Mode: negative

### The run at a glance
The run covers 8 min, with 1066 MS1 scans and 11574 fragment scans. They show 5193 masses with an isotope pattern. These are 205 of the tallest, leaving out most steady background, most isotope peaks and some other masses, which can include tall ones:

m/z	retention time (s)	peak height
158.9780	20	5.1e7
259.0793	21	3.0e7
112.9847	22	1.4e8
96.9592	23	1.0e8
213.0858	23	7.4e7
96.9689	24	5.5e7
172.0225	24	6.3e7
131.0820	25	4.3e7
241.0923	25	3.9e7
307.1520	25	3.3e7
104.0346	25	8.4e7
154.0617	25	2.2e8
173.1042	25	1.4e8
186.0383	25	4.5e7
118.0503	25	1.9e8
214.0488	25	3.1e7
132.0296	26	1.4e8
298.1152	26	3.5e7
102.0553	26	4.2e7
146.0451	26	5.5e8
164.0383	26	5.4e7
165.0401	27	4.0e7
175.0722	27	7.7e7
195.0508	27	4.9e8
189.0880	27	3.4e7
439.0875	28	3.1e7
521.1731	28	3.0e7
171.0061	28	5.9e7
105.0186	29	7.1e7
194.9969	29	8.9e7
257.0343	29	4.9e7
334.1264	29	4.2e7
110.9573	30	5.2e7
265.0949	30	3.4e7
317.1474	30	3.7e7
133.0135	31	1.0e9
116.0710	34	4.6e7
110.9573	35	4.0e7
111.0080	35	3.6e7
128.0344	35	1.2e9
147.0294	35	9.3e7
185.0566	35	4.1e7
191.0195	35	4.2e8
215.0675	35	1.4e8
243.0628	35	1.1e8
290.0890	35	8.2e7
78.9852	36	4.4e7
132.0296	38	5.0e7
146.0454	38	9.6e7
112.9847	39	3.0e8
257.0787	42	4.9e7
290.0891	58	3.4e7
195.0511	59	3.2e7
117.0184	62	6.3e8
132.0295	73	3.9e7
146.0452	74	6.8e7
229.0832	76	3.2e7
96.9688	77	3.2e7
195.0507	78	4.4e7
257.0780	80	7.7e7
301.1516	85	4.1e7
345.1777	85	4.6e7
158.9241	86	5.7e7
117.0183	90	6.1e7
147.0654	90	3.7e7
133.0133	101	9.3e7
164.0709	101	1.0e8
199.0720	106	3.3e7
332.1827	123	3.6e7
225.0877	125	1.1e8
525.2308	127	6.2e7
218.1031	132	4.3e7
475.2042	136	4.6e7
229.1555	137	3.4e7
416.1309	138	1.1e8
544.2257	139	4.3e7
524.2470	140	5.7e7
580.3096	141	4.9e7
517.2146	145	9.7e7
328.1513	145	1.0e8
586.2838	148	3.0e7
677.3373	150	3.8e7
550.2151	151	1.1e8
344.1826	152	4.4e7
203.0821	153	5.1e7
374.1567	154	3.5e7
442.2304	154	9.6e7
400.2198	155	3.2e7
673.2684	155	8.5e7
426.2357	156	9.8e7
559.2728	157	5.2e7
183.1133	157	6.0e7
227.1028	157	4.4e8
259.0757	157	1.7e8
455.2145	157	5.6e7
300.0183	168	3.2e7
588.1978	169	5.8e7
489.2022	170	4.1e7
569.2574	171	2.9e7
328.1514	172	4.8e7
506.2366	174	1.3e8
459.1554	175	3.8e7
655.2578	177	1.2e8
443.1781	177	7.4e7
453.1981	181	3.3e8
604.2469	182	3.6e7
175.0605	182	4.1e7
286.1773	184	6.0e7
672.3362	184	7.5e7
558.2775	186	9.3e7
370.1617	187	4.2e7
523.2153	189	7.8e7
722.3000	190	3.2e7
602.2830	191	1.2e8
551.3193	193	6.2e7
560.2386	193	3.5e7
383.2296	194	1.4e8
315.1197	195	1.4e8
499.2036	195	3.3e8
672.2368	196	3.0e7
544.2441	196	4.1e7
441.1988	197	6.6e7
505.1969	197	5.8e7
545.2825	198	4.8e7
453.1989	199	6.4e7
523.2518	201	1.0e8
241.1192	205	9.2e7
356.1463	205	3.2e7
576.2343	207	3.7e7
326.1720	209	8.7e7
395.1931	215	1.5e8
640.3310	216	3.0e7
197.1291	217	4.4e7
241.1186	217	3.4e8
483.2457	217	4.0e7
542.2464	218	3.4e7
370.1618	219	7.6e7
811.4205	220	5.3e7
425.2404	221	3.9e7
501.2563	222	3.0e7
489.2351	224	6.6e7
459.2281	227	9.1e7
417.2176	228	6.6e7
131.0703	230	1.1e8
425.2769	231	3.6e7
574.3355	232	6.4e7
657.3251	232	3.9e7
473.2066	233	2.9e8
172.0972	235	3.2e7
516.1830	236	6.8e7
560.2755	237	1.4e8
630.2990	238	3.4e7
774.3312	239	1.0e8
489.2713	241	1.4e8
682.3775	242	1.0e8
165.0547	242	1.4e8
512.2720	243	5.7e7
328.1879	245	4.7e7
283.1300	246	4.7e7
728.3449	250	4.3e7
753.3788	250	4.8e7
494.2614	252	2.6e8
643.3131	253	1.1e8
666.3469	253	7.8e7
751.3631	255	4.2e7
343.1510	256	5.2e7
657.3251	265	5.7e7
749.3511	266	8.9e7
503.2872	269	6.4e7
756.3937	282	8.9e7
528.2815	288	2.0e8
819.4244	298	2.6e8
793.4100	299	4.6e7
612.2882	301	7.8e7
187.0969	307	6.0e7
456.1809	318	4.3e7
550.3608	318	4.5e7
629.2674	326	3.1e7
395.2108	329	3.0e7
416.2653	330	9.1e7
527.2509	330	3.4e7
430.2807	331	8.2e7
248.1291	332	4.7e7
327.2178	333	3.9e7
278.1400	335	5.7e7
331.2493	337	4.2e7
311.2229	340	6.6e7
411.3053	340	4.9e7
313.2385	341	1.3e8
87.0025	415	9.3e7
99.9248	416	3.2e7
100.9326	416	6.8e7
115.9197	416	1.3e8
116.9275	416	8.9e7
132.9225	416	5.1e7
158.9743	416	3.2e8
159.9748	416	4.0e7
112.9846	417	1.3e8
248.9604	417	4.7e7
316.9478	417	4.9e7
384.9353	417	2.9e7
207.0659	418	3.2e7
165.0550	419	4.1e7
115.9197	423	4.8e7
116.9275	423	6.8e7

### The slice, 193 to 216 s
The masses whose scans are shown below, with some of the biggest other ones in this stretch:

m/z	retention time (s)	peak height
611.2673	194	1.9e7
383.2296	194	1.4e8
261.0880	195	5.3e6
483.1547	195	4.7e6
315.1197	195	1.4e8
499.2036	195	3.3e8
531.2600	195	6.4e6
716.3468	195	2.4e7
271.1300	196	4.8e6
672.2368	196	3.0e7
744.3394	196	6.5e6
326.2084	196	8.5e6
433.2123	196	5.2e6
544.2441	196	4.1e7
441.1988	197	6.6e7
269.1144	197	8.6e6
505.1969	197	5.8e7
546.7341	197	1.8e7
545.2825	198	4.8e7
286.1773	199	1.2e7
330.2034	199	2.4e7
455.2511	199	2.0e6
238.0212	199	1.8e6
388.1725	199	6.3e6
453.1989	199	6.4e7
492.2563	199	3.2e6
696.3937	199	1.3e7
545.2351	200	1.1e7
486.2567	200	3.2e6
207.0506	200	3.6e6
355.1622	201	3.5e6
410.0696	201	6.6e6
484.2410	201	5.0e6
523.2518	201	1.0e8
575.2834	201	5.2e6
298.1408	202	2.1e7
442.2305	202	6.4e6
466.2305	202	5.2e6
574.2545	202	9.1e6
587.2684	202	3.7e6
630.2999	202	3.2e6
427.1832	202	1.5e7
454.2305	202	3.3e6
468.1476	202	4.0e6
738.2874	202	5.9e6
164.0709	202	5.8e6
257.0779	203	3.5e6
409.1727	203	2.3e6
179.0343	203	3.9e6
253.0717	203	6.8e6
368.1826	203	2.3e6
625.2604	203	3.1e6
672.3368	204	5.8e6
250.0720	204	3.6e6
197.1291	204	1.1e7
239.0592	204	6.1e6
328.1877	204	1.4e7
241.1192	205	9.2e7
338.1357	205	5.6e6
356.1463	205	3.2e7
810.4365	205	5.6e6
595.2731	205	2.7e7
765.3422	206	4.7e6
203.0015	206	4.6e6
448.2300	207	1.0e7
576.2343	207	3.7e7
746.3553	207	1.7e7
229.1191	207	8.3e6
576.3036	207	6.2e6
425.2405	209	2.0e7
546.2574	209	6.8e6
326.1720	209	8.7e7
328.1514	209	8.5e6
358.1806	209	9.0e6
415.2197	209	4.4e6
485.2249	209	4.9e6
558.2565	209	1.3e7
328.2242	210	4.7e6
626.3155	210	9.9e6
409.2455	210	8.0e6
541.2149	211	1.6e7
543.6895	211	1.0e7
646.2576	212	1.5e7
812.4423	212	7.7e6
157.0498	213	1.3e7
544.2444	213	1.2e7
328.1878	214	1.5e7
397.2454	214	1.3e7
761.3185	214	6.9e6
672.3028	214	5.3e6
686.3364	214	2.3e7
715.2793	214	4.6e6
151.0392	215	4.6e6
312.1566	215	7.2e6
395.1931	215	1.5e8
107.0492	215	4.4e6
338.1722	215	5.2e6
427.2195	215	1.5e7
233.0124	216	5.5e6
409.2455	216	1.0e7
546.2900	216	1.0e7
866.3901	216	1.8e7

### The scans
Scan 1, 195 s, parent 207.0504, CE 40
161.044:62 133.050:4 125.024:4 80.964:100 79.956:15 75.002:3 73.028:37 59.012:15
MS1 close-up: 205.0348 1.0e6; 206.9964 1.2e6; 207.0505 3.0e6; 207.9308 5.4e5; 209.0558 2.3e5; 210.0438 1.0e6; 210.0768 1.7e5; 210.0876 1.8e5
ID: Composition C7H11O7-; not identified further.

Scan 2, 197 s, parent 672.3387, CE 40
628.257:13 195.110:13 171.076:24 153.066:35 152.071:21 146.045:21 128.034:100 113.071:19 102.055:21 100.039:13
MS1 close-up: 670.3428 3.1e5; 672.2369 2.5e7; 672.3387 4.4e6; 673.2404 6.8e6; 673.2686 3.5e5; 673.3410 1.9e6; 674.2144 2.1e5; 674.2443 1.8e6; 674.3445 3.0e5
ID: By mass alone: 128.034 C5H6NO3-, 113.071 C5H9N2O-, 102.055 C4H8NO2-, 100.039 C4H6NO2-. The spectrum may be mixed.

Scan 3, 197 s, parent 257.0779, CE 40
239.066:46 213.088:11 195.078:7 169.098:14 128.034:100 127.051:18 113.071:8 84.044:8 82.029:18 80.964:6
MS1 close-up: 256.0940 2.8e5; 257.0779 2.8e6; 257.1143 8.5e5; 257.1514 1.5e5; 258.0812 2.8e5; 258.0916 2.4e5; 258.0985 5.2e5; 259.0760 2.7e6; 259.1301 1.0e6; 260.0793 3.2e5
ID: Composition C10H13N2O6-; not identified further. Confidence 1.00. Class: Carboxylic acids and derivatives.
Peak assignments:
  m/z 82.029 C4H4NO- (C6H9NO5 lost)
  m/z 84.044 C4H6NO- (C6H7NO5 lost)
  m/z 113.071 C5H9N2O- (C5H4O5 lost)
  m/z 127.051 C5H7N2O2- (C5H6O4 lost)
  m/z 128.034 C5H6NO3- (C5H7NO3 lost)
  m/z 213.088 C9H13N2O4- (CO2 lost)
  m/z 239.066 C10H11N2O5- (H2O lost)

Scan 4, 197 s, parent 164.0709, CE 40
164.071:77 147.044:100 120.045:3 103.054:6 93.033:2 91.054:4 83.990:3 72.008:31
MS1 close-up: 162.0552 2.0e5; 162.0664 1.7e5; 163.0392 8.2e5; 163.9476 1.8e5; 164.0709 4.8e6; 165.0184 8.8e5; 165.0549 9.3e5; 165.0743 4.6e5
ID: Composition C9H10NO2-; not identified further. Confidence 1.00. Class: Carboxylic acids and derivatives. May be an in-source fragment.
Peak assignments:
  m/z 72.008 C2H2NO2- (C7H8 lost)
  m/z 91.054 C7H7- (C2H3NO2 lost)
  m/z 103.054 C8H7- (CH3NO2 lost)
  m/z 147.044 C9H7O2- (NH3 lost)
  m/z 164.071 C9H10NO2- (precursor)

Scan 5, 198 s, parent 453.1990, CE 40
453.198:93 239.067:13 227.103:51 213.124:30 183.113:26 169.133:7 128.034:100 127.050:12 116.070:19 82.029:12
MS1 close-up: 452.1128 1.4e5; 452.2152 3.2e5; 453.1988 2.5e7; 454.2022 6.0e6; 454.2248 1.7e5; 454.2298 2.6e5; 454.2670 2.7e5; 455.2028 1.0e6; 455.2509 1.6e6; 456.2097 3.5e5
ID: Likely formula C20H30N4O8 ([M-H]-, ion C20H29N4O8-). Confidence 0.97. Class: Polypeptides.
Candidates for C20H30N4O8 [M-H]-, with the chance of each:
  CC(C)C(NC(=O)C(CCC(=O)O)NC(=O)C1CCCN1C(=O)C1CCC(=O)N1)C(=O)O (in silico), p=16%
  not listed, p=84%
Peak assignments:
  m/z 82.029 C4H4NO-
  m/z 116.070 C5H10NO2-
  m/z 127.050 C5H7N2O2-
  m/z 128.034 C5H6NO3-
  m/z 169.133 C9H17N2O-
  m/z 183.113 C9H15N2O2-
  m/z 213.124 C10H17N2O3-
  m/z 227.103 C10H15N2O4-
  m/z 239.067 C10H11N2O5-
  m/z 453.198 C20H29N4O8- (precursor)

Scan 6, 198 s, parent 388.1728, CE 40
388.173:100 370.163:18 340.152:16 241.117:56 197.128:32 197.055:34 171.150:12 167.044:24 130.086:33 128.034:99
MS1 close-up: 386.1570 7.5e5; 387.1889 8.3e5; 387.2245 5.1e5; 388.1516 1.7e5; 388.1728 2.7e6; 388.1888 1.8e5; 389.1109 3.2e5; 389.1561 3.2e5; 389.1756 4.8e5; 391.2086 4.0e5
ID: Tentative formulas, best first: C16H26N3O8- 0.57. Under C16H26N3O8-: peaks explained: 241.117 C11H17N2O4-, 197.128 C10H17N2O2-, 197.055 C8H9N2O4-, 167.044 C7H7N2O3-, 130.086 C6H12NO2-, 128.034 C5H6NO3-.

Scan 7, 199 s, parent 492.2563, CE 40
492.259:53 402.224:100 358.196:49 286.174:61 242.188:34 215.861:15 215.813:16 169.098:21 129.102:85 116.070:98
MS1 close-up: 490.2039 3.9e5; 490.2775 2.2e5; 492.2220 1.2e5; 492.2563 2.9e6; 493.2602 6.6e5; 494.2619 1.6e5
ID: By mass alone: 116.070 C5H10NO2-.

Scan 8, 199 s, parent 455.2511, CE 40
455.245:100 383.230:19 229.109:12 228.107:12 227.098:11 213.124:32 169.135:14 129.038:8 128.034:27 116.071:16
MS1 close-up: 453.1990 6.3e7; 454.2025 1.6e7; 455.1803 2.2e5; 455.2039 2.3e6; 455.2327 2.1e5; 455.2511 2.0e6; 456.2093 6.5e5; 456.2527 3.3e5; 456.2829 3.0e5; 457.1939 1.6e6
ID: By mass alone: 128.034 C5H6NO3-, 116.071 C5H10NO2-. The spectrum may be mixed.

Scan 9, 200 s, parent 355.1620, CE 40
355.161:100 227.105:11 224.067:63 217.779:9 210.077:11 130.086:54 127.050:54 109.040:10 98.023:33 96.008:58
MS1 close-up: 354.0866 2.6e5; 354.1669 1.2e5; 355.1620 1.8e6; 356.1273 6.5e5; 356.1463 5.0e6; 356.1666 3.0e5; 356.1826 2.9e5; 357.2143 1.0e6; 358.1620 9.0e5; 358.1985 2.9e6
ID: Tentative composition C15H23N4O6-. This spectrum alone may not be enough to confirm it. Confidence 0.77.
Peak assignments:
  m/z 96.008 C4H2NO2-
  m/z 98.023 C4H4NO2-
  m/z 109.040 C5H5N2O-
  m/z 127.050 C5H7N2O2-
  m/z 130.086 C6H12NO2-
  m/z 355.161 C15H23N4O6- (precursor)

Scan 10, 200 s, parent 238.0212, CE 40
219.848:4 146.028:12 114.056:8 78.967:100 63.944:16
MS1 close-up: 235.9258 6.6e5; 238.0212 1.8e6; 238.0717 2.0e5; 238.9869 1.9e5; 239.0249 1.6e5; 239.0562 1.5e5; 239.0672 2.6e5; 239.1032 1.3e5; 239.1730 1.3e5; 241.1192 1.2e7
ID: Likely formula C7H13NO4S2 ([M-H]-, ion C7H12NO4S2-). Confidence 0.98. Class: Carboxylic acids and derivatives.
Candidates for C7H13NO4S2 [M-H]-, with the chance of each:
  CSSCC(NC(=O)C(C)O)C(=O)O (in silico), p=8%
  CSSCC(NC(C)C(=O)O)C(=O)O (in silico), p=7%
  not listed, p=85%
Peak assignments:
  m/z 78.967 CH3S2- (C6H9NO4 lost)
  m/z 114.056 C5H8NO2- (C2H4O2S2 lost)
  m/z 146.028 C5H8NO2S- (C2H4O2S lost)

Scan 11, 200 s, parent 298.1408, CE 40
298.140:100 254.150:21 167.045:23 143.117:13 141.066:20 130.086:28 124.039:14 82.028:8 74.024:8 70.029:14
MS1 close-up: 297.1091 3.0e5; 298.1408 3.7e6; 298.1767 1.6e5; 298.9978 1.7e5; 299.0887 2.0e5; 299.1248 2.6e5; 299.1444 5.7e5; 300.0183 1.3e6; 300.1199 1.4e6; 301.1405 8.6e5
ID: Likely formula C13H21N3O5 ([M-H]-, ion C13H20N3O5-). Confidence 0.97.
Peak assignments:
  m/z 70.029 C3H4NO-
  m/z 74.024 C2H4NO2-
  m/z 82.028 C4H4NO-
  m/z 124.039 C6H6NO2- (C7H14N2O3 lost)
  m/z 130.086 C6H12NO2- (C7H8N2O3 lost)
  m/z 141.066 C6H9N2O2- (C7H11NO3 lost)
  m/z 143.117 C7H15N2O- (C6H5NO4 lost)
  m/z 167.045 C7H7N2O3- (C6H13NO2 lost)
  m/z 254.150 C12H20N3O3- (CO2 lost)
  m/z 298.140 C13H20N3O5- (precursor)

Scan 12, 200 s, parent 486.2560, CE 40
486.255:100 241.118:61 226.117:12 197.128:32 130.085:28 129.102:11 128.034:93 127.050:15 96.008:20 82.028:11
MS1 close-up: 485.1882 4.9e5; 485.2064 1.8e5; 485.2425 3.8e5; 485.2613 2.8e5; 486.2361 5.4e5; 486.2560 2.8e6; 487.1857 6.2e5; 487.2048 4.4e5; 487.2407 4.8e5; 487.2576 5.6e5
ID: By mass alone: 128.034 C5H6NO3-.

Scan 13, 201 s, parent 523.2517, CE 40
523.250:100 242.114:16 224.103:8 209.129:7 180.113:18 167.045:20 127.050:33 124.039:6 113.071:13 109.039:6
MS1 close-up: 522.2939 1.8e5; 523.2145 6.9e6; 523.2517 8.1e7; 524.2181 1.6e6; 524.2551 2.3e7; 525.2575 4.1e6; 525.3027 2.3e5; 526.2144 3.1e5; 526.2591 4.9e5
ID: By mass alone: 113.071 C5H9N2O-, 109.039 C5H5N2O-.

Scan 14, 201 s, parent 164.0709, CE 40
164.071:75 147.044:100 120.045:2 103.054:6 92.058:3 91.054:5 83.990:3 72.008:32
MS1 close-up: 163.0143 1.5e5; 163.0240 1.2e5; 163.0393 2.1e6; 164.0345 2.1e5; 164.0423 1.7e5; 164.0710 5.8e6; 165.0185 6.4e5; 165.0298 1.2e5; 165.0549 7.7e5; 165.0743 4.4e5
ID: Composition C9H10NO2-; not identified further. Confidence 1.00. Class: Carboxylic acids and derivatives. May be an in-source fragment.
Peak assignments:
  m/z 72.008 C2H2NO2- (C7H8 lost)
  m/z 91.054 C7H7- (C2H3NO2 lost)
  m/z 103.054 C8H7- (CH3NO2 lost)
  m/z 147.044 C9H7O2- (NH3 lost)
  m/z 164.071 C9H10NO2- (precursor)

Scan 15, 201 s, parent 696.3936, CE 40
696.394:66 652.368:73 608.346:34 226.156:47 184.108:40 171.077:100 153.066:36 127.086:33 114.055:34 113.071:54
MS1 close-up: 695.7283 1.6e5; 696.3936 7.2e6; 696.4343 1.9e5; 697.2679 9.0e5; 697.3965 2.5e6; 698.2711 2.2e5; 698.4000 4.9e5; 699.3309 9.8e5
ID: By mass alone: 114.055 C5H8NO2-, 113.071 C5H9N2O-.

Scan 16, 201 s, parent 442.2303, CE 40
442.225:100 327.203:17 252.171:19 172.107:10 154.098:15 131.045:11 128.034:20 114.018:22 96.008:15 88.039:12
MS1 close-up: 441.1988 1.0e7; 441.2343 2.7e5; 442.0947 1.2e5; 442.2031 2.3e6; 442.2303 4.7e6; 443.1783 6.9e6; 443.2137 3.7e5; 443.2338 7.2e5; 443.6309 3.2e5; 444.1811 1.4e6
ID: By mass alone: 128.034 C5H6NO3-, 114.018 C4H4NO3-, 96.008 C4H2NO2-, 88.039 C3H6NO2-.

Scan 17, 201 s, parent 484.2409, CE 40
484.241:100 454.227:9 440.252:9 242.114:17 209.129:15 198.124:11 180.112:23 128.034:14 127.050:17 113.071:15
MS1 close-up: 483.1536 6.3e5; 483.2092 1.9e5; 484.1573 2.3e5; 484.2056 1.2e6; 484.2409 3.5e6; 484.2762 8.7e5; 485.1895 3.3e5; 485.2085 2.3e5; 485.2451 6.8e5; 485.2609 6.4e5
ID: Precursor loses CH2O to 454.227. By mass alone: 128.034 C5H6NO3-, 113.071 C5H9N2O-. Tentative formulas, best first: C21H34N5O8- 0.11.

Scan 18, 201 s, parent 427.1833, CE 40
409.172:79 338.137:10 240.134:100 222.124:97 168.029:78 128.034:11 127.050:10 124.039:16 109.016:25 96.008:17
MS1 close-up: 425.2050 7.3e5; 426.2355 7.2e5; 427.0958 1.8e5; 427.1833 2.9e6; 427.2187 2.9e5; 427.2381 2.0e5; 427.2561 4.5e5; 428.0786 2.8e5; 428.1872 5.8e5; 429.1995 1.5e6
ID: Precursor loses H2O to 409.172. By mass alone: 128.034 C5H6NO3-. Tentative formulas, best first: C18H27N4O8- 0.48; C23H27N2O6- 0.13.

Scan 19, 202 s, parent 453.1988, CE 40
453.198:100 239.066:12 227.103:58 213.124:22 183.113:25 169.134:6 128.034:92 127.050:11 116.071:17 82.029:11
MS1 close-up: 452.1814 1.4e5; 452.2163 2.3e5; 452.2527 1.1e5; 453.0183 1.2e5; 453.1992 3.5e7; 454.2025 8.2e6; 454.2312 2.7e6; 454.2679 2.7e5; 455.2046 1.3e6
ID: Likely formula C20H30N4O8 ([M-H]-, ion C20H29N4O8-). Confidence 0.97. Class: Polypeptides.
Candidates for C20H30N4O8 [M-H]-, with the chance of each:
  CC(C)C(NC(=O)C(CCC(=O)O)NC(=O)C1CCCN1C(=O)C1CCC(=O)N1)C(=O)O (in silico), p=16%
  not listed, p=84%
Peak assignments:
  m/z 82.029 C4H4NO-
  m/z 116.071 C5H10NO2-
  m/z 127.050 C5H7N2O2-
  m/z 128.034 C5H6NO3-
  m/z 169.134 C9H17N2O-
  m/z 183.113 C9H15N2O2-
  m/z 213.124 C10H17N2O3-
  m/z 227.103 C10H15N2O4-
  m/z 239.066 C10H11N2O5-
  m/z 453.198 C20H29N4O8- (precursor)

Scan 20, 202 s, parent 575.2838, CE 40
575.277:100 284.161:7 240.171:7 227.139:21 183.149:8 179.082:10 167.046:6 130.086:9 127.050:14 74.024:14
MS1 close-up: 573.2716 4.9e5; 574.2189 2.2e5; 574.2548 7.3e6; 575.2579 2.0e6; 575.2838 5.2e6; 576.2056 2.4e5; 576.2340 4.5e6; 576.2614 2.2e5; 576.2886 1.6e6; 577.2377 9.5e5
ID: By mass alone: 74.024 C2H4NO2-.

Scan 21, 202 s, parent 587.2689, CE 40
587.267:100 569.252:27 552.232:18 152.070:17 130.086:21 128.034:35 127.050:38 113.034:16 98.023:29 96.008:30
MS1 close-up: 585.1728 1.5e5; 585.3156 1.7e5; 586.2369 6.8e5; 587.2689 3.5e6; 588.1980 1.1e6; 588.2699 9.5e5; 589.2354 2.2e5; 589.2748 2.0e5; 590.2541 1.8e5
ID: Precursor loses H2O to 569.252. By mass alone: 128.034 C5H6NO3-.

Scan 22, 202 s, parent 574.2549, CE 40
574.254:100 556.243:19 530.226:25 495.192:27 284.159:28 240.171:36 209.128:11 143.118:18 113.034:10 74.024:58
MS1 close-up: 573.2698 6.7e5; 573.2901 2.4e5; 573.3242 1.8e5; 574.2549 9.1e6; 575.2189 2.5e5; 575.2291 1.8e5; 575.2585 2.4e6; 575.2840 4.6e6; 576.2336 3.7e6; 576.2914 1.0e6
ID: Precursor loses H2O to 556.243. By mass alone: 113.034 C4H5N2O2-, 74.024 C2H4NO2-. Tentative formulas, best first: C32H36N3O7- 0.25.

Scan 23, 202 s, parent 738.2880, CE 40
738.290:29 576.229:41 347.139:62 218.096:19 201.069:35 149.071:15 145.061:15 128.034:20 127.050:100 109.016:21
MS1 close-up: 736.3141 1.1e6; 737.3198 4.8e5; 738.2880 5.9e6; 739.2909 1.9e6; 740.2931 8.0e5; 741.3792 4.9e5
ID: Precursor loses C6H10O5 to 576.229. Tentative formulas, best first: C37H44N3O13- 0.18.

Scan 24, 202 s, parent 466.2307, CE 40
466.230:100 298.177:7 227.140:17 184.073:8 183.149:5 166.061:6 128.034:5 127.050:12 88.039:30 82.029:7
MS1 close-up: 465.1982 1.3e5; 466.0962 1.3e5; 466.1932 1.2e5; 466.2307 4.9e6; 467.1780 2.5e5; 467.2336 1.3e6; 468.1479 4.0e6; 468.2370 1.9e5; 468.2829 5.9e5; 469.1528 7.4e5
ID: By mass alone: 128.034 C5H6NO3-, 88.039 C3H6NO2-.

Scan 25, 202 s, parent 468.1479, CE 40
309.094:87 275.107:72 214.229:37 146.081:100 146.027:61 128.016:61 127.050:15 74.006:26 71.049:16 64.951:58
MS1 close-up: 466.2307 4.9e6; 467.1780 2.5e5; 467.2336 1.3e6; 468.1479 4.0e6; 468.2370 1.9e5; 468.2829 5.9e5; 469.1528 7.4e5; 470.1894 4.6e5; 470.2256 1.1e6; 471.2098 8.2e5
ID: By mass alone: 146.081 C6H12NO3-. Tentative formulas, best first: C17H30N3O8S2- 0.18.

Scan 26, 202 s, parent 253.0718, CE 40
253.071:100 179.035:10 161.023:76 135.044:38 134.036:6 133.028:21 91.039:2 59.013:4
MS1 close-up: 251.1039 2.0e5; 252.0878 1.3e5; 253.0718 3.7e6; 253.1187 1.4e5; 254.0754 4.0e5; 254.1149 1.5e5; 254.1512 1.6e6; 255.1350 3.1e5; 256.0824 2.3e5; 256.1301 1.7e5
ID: Composition C12H13O6-; not identified further. Confidence 1.00. Class: Cinnamic acids and derivatives.
Peak assignments:
  m/z 59.013 C2H3O2- (C10H10O4 lost)
  m/z 133.028 C8H5O2- (C4H8O4 lost)
  m/z 135.044 C8H7O2- (C4H6O4 lost)
  m/z 161.023 C9H5O3- (C3H8O3 lost)
  m/z 179.035 C9H7O4- (C3H6O2 lost)
  m/z 253.071 C12H13O6- (precursor)

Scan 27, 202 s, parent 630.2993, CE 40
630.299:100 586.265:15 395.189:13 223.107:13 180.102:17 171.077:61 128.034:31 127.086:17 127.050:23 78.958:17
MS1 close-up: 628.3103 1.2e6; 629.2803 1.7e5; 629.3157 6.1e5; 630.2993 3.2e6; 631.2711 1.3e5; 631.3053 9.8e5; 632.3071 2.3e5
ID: By mass alone: 128.034 C5H6NO3-.

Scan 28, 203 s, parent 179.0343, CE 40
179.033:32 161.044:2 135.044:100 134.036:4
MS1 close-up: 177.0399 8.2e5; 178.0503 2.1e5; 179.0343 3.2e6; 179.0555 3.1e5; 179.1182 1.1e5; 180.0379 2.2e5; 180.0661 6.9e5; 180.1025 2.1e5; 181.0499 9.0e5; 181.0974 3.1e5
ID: Elutes with scan 26, which has this ion among its fragments, so it may be a piece formed before the scan. From this scan alone: Likely formula C9H8O4 ([M-H]-, ion C9H7O4-). Confidence 0.96.
Candidates for C9H8O4 [M-H]-, with the chance of each:
  Caffeic acid, O=C(O)C=Cc1ccc(O)c(O)c1, p=14%
  not listed, p=86%
Peak assignments:
  m/z 135.044 C8H7O2- (CO2 lost)
  m/z 179.033 C9H7O4- (precursor)

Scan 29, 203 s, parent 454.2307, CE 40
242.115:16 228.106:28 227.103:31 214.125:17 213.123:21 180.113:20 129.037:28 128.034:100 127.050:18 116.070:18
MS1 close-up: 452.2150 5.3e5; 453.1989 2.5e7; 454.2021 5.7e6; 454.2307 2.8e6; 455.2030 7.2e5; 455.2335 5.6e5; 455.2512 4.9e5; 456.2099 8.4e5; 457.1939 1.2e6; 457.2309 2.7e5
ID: By mass alone: 128.034 C5H6NO3-, 116.070 C5H10NO2-. The spectrum may be mixed.

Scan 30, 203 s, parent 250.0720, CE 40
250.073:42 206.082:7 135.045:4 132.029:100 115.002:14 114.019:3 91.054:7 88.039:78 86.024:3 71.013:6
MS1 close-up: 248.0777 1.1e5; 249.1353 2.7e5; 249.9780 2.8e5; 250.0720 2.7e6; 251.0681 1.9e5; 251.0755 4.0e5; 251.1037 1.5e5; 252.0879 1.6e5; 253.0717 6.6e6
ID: [M-H]- of C12H13NO5, probably Phenylacetylaspartic acid, O=C(O)CC(NC(=O)Cc1ccccc1)C(=O)O. Confidence 0.85. Class: Carboxylic acids and derivatives.
Candidates for C12H13NO5 [M-H]-, with the chance of each:
  Phenylacetylaspartic acid, O=C(O)CC(NC(=O)Cc1ccccc1)C(=O)O, p=85%
  not listed, p=15%
Peak assignments:
  m/z 71.013 C3H3O2- (C9H9NO3 lost)
  m/z 88.039 C3H6NO2- (C9H6O3 lost)
  m/z 91.054 C7H7- (piece *Cc1ccccc1)
  m/z 115.002 C4H3O4- (piece *C(CC(=O)O)C(=O)O)
  m/z 132.029 C4H6NO4- (piece *NC(CC(=O)O)C(=O)O)
  m/z 206.082 C11H12NO3- (CO2 lost)
  m/z 250.073 C12H12NO5- (precursor)

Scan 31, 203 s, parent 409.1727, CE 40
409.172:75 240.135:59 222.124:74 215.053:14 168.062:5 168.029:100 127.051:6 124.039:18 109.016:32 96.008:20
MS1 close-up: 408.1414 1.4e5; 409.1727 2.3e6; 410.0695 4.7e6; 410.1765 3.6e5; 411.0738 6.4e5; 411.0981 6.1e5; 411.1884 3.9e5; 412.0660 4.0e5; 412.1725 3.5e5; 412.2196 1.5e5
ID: By mass alone: 96.008 C4H2NO2-. Tentative formulas, best first: C18H25N4O7- 0.33.

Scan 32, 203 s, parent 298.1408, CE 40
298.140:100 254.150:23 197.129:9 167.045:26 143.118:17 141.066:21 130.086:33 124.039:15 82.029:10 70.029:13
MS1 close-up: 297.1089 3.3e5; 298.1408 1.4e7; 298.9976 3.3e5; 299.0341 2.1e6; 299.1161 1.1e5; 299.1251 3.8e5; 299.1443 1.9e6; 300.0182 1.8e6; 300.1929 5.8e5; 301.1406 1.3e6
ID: Composition C13H20N3O5-; not identified further. Confidence 1.00.
Peak assignments:
  m/z 70.029 C3H4NO-
  m/z 82.029 C4H4NO-
  m/z 124.039 C6H6NO2- (C7H14N2O3 lost)
  m/z 130.086 C6H12NO2- (C7H8N2O3 lost)
  m/z 141.066 C6H9N2O2- (C7H11NO3 lost)
  m/z 143.118 C7H15N2O- (C6H5NO4 lost)
  m/z 167.045 C7H7N2O3- (C6H13NO2 lost)
  m/z 197.129 C10H17N2O2- (C3H3NO3 lost)
  m/z 254.150 C12H20N3O3- (CO2 lost)
  m/z 298.140 C13H20N3O5- (precursor)

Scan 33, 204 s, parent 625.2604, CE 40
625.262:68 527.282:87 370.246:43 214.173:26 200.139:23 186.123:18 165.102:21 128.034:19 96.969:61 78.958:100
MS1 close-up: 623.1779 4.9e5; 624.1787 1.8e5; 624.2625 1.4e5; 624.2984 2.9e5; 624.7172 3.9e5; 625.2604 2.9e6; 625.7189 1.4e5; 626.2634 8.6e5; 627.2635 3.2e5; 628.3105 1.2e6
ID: Precursor loses H3PO4 to 527.282. By mass alone: 128.034 C5H6NO3-.

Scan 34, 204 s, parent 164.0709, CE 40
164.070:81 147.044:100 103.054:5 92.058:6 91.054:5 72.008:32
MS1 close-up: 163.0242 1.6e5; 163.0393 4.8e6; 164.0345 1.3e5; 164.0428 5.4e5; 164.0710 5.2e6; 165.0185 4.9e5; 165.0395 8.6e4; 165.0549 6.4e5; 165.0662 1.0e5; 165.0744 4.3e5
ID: Best structure, with high confidence: Phenylalanine, NC(Cc1ccccc1)C(=O)O (C9H11NO2, [M-H]-). Confidence 0.97. Class: Carboxylic acids and derivatives.
Candidates for C9H11NO2 [M-H]-, with the chance of each:
  Phenylalanine, NC(Cc1ccccc1)C(=O)O, p=97%
  not listed, p=3%
Peak assignments:
  m/z 72.008 C2H2NO2- (C7H8 lost)
  m/z 91.054 C7H7- (piece *Cc1ccccc1)
  m/z 103.054 C8H7- (CH3NO2 lost)
  m/z 147.044 C9H7O2- (NH3 lost)
  m/z 164.070 C9H10NO2- (precursor)

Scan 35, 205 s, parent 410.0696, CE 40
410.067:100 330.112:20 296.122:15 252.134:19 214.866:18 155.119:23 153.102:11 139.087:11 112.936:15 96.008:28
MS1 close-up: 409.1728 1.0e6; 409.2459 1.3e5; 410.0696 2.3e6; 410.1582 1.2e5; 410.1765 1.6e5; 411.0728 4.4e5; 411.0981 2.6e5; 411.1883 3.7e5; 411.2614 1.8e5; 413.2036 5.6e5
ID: Precursor loses SO3 to 330.112. By mass alone: 96.008 C4H2NO2-.

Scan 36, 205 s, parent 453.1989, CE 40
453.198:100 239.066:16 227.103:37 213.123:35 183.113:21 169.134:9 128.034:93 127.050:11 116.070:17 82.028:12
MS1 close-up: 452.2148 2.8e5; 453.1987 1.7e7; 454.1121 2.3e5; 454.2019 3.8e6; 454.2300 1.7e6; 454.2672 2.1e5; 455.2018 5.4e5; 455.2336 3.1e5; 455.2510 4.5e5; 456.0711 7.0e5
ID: Likely formula C20H30N4O8 ([M-H]-, ion C20H29N4O8-). Confidence 0.96. Class: Polypeptides.
Candidates for C20H30N4O8 [M-H]-, with the chance of each:
  CC(C)C(NC(=O)C(CCC(=O)O)NC(=O)C1CCCN1C(=O)C1CCC(=O)N1)C(=O)O (in silico), p=16%
  not listed, p=84%
Peak assignments:
  m/z 82.028 C4H4NO-
  m/z 116.070 C5H10NO2-
  m/z 127.050 C5H7N2O2-
  m/z 128.034 C5H6NO3-
  m/z 169.134 C9H17N2O-
  m/z 183.113 C9H15N2O2-
  m/z 213.123 C10H17N2O3-
  m/z 227.103 C10H15N2O4-
  m/z 239.066 C10H11N2O5-
  m/z 453.198 C20H29N4O8- (precursor)

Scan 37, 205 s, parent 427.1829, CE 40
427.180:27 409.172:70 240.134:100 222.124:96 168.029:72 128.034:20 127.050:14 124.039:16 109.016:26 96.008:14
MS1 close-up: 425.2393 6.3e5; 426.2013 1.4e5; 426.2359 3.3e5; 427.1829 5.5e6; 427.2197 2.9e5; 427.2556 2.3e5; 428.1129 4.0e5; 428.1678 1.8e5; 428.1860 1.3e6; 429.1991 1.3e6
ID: Precursor loses H2O to 409.172. By mass alone: 128.034 C5H6NO3-. Tentative formulas, best first: C18H27N4O8- 0.50.

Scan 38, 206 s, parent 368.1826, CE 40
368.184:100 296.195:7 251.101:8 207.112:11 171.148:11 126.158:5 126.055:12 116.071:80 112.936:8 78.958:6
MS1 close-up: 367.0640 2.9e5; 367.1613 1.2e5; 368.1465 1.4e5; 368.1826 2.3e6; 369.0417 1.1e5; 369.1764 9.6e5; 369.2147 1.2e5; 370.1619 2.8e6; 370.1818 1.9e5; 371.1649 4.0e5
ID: By mass alone: 116.071 C5H10NO2-. Tentative formulas, best first: C17H26N3O6- 0.30.

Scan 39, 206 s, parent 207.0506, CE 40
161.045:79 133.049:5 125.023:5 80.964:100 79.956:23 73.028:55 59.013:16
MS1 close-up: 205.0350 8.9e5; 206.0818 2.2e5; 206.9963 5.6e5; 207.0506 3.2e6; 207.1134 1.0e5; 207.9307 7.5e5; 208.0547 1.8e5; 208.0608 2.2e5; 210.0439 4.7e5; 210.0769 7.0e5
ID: Composition C7H11O7-; not identified further. Confidence 0.99.
Peak assignments:
  m/z 59.013 C2H3O2- (C5H8O5 lost)
  m/z 73.028 C3H5O2- (C4H6O5 lost)
  m/z 125.023 C6H5O3-
  m/z 133.049 C5H9O4- (C2H2O3 lost)
  m/z 161.045 C6H9O5- (CH2O2 lost)

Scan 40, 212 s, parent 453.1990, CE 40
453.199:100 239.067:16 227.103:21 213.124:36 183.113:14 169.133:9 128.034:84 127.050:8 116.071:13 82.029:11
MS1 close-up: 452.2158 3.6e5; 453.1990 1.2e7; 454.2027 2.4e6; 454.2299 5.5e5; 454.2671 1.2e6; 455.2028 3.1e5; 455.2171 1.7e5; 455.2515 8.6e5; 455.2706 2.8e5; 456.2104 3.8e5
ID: Probably not a sample metabolite as such: magnesium adduct ion, MgC18H36NO8Cl-. Confidence 0.52.

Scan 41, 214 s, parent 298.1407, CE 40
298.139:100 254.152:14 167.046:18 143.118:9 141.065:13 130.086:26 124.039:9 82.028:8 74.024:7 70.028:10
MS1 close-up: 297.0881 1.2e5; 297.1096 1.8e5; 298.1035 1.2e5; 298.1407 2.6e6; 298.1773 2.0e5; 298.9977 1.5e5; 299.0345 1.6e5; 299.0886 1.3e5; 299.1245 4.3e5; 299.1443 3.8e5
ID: Likely formula C13H21N3O5 ([M-H]-, ion C13H20N3O5-). Confidence 0.96.
Peak assignments:
  m/z 70.028 C3H4NO-
  m/z 74.024 C2H4NO2-
  m/z 82.028 C4H4NO-
  m/z 124.039 C6H6NO2- (C7H14N2O3 lost)
  m/z 130.086 C6H12NO2- (C7H8N2O3 lost)
  m/z 141.065 C6H9N2O2- (C7H11NO3 lost)
  m/z 143.118 C7H15N2O- (C6H5NO4 lost)
  m/z 167.046 C7H7N2O3- (C6H13NO2 lost)
  m/z 298.139 C13H20N3O5- (precursor)

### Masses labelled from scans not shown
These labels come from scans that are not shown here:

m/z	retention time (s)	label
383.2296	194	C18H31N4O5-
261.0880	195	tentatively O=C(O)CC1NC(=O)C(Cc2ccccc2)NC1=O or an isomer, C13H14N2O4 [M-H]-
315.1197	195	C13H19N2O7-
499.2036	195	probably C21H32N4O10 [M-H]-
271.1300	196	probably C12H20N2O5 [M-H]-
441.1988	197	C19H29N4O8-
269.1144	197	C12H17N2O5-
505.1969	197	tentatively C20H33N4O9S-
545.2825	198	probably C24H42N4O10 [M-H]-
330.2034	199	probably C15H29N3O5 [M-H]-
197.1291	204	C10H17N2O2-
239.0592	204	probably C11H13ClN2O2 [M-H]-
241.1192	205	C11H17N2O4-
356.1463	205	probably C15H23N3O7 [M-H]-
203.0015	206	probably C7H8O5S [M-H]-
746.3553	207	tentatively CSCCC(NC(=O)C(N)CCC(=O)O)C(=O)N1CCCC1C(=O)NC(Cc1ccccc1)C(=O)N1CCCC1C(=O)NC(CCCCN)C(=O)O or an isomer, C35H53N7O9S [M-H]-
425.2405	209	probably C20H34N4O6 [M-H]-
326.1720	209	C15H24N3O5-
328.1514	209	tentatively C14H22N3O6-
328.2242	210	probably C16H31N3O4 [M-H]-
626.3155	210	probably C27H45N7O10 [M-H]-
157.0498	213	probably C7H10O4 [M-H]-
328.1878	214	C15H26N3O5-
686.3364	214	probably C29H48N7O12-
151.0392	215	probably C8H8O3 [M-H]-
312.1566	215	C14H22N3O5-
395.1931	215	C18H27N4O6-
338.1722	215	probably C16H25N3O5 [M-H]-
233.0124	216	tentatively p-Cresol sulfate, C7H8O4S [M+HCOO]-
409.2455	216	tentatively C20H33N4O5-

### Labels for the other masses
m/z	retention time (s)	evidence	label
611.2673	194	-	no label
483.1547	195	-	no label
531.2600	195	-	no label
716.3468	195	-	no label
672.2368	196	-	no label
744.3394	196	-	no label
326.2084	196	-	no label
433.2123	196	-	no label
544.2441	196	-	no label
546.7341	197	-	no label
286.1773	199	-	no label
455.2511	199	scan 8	no label
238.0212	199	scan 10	probably C7H13NO4S2 [M-H]-
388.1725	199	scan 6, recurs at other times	no label (perhaps background, or a peak's tail)
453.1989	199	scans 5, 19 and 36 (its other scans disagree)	probably C20H30N4O8 [M-H]-
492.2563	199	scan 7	no label
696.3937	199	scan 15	no label
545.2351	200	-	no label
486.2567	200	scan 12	no label
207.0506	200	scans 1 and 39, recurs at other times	probably C7H11O7- (perhaps background, or a peak's tail)
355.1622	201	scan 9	tentatively C15H23N4O6-
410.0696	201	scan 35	no label
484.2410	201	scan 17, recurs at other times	no label (perhaps background, or a peak's tail)
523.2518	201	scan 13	no label
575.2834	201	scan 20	no label
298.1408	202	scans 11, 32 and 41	probably C13H21N3O5 [M-H]-
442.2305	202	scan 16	no label
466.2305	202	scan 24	no label
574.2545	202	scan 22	no label
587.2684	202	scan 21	no label
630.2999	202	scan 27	no label
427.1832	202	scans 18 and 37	no label
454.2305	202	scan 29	no label
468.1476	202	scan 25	no label
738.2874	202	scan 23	no label
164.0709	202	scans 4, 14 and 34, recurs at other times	Phenylalanine, C9H11NO2 [M-H]- (perhaps background, or a peak's tail)
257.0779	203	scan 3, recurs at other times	C10H13N2O6- (perhaps background, or a peak's tail)
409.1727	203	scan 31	no label
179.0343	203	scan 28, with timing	C9H7O4-, probably an in-source fragment of the molecule that gives 253.0717 (C12H13O6-)
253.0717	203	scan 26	C12H13O6-
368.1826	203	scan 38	no label
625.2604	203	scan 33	no label
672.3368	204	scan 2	no label
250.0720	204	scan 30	likely Phenylacetylaspartic acid, C12H13NO5 [M-H]-
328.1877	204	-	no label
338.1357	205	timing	probably [M-H-H2O]- of the molecule that gives 356.1463 (C15H23N3O7)
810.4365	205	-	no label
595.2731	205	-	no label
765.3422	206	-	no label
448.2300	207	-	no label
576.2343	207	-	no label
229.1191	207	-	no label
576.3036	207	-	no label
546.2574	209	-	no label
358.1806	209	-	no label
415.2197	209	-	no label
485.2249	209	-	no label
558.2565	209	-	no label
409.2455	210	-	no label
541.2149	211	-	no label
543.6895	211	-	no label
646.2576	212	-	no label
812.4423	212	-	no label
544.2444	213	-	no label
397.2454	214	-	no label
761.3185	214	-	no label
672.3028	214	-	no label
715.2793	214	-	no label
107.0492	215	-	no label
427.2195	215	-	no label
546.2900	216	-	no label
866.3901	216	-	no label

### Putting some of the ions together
- At 205 s, 2 masses probably come from one molecule, C15H23N3O7: 356.1463 [M-H]- and 338.1357 [M-H-H2O]-.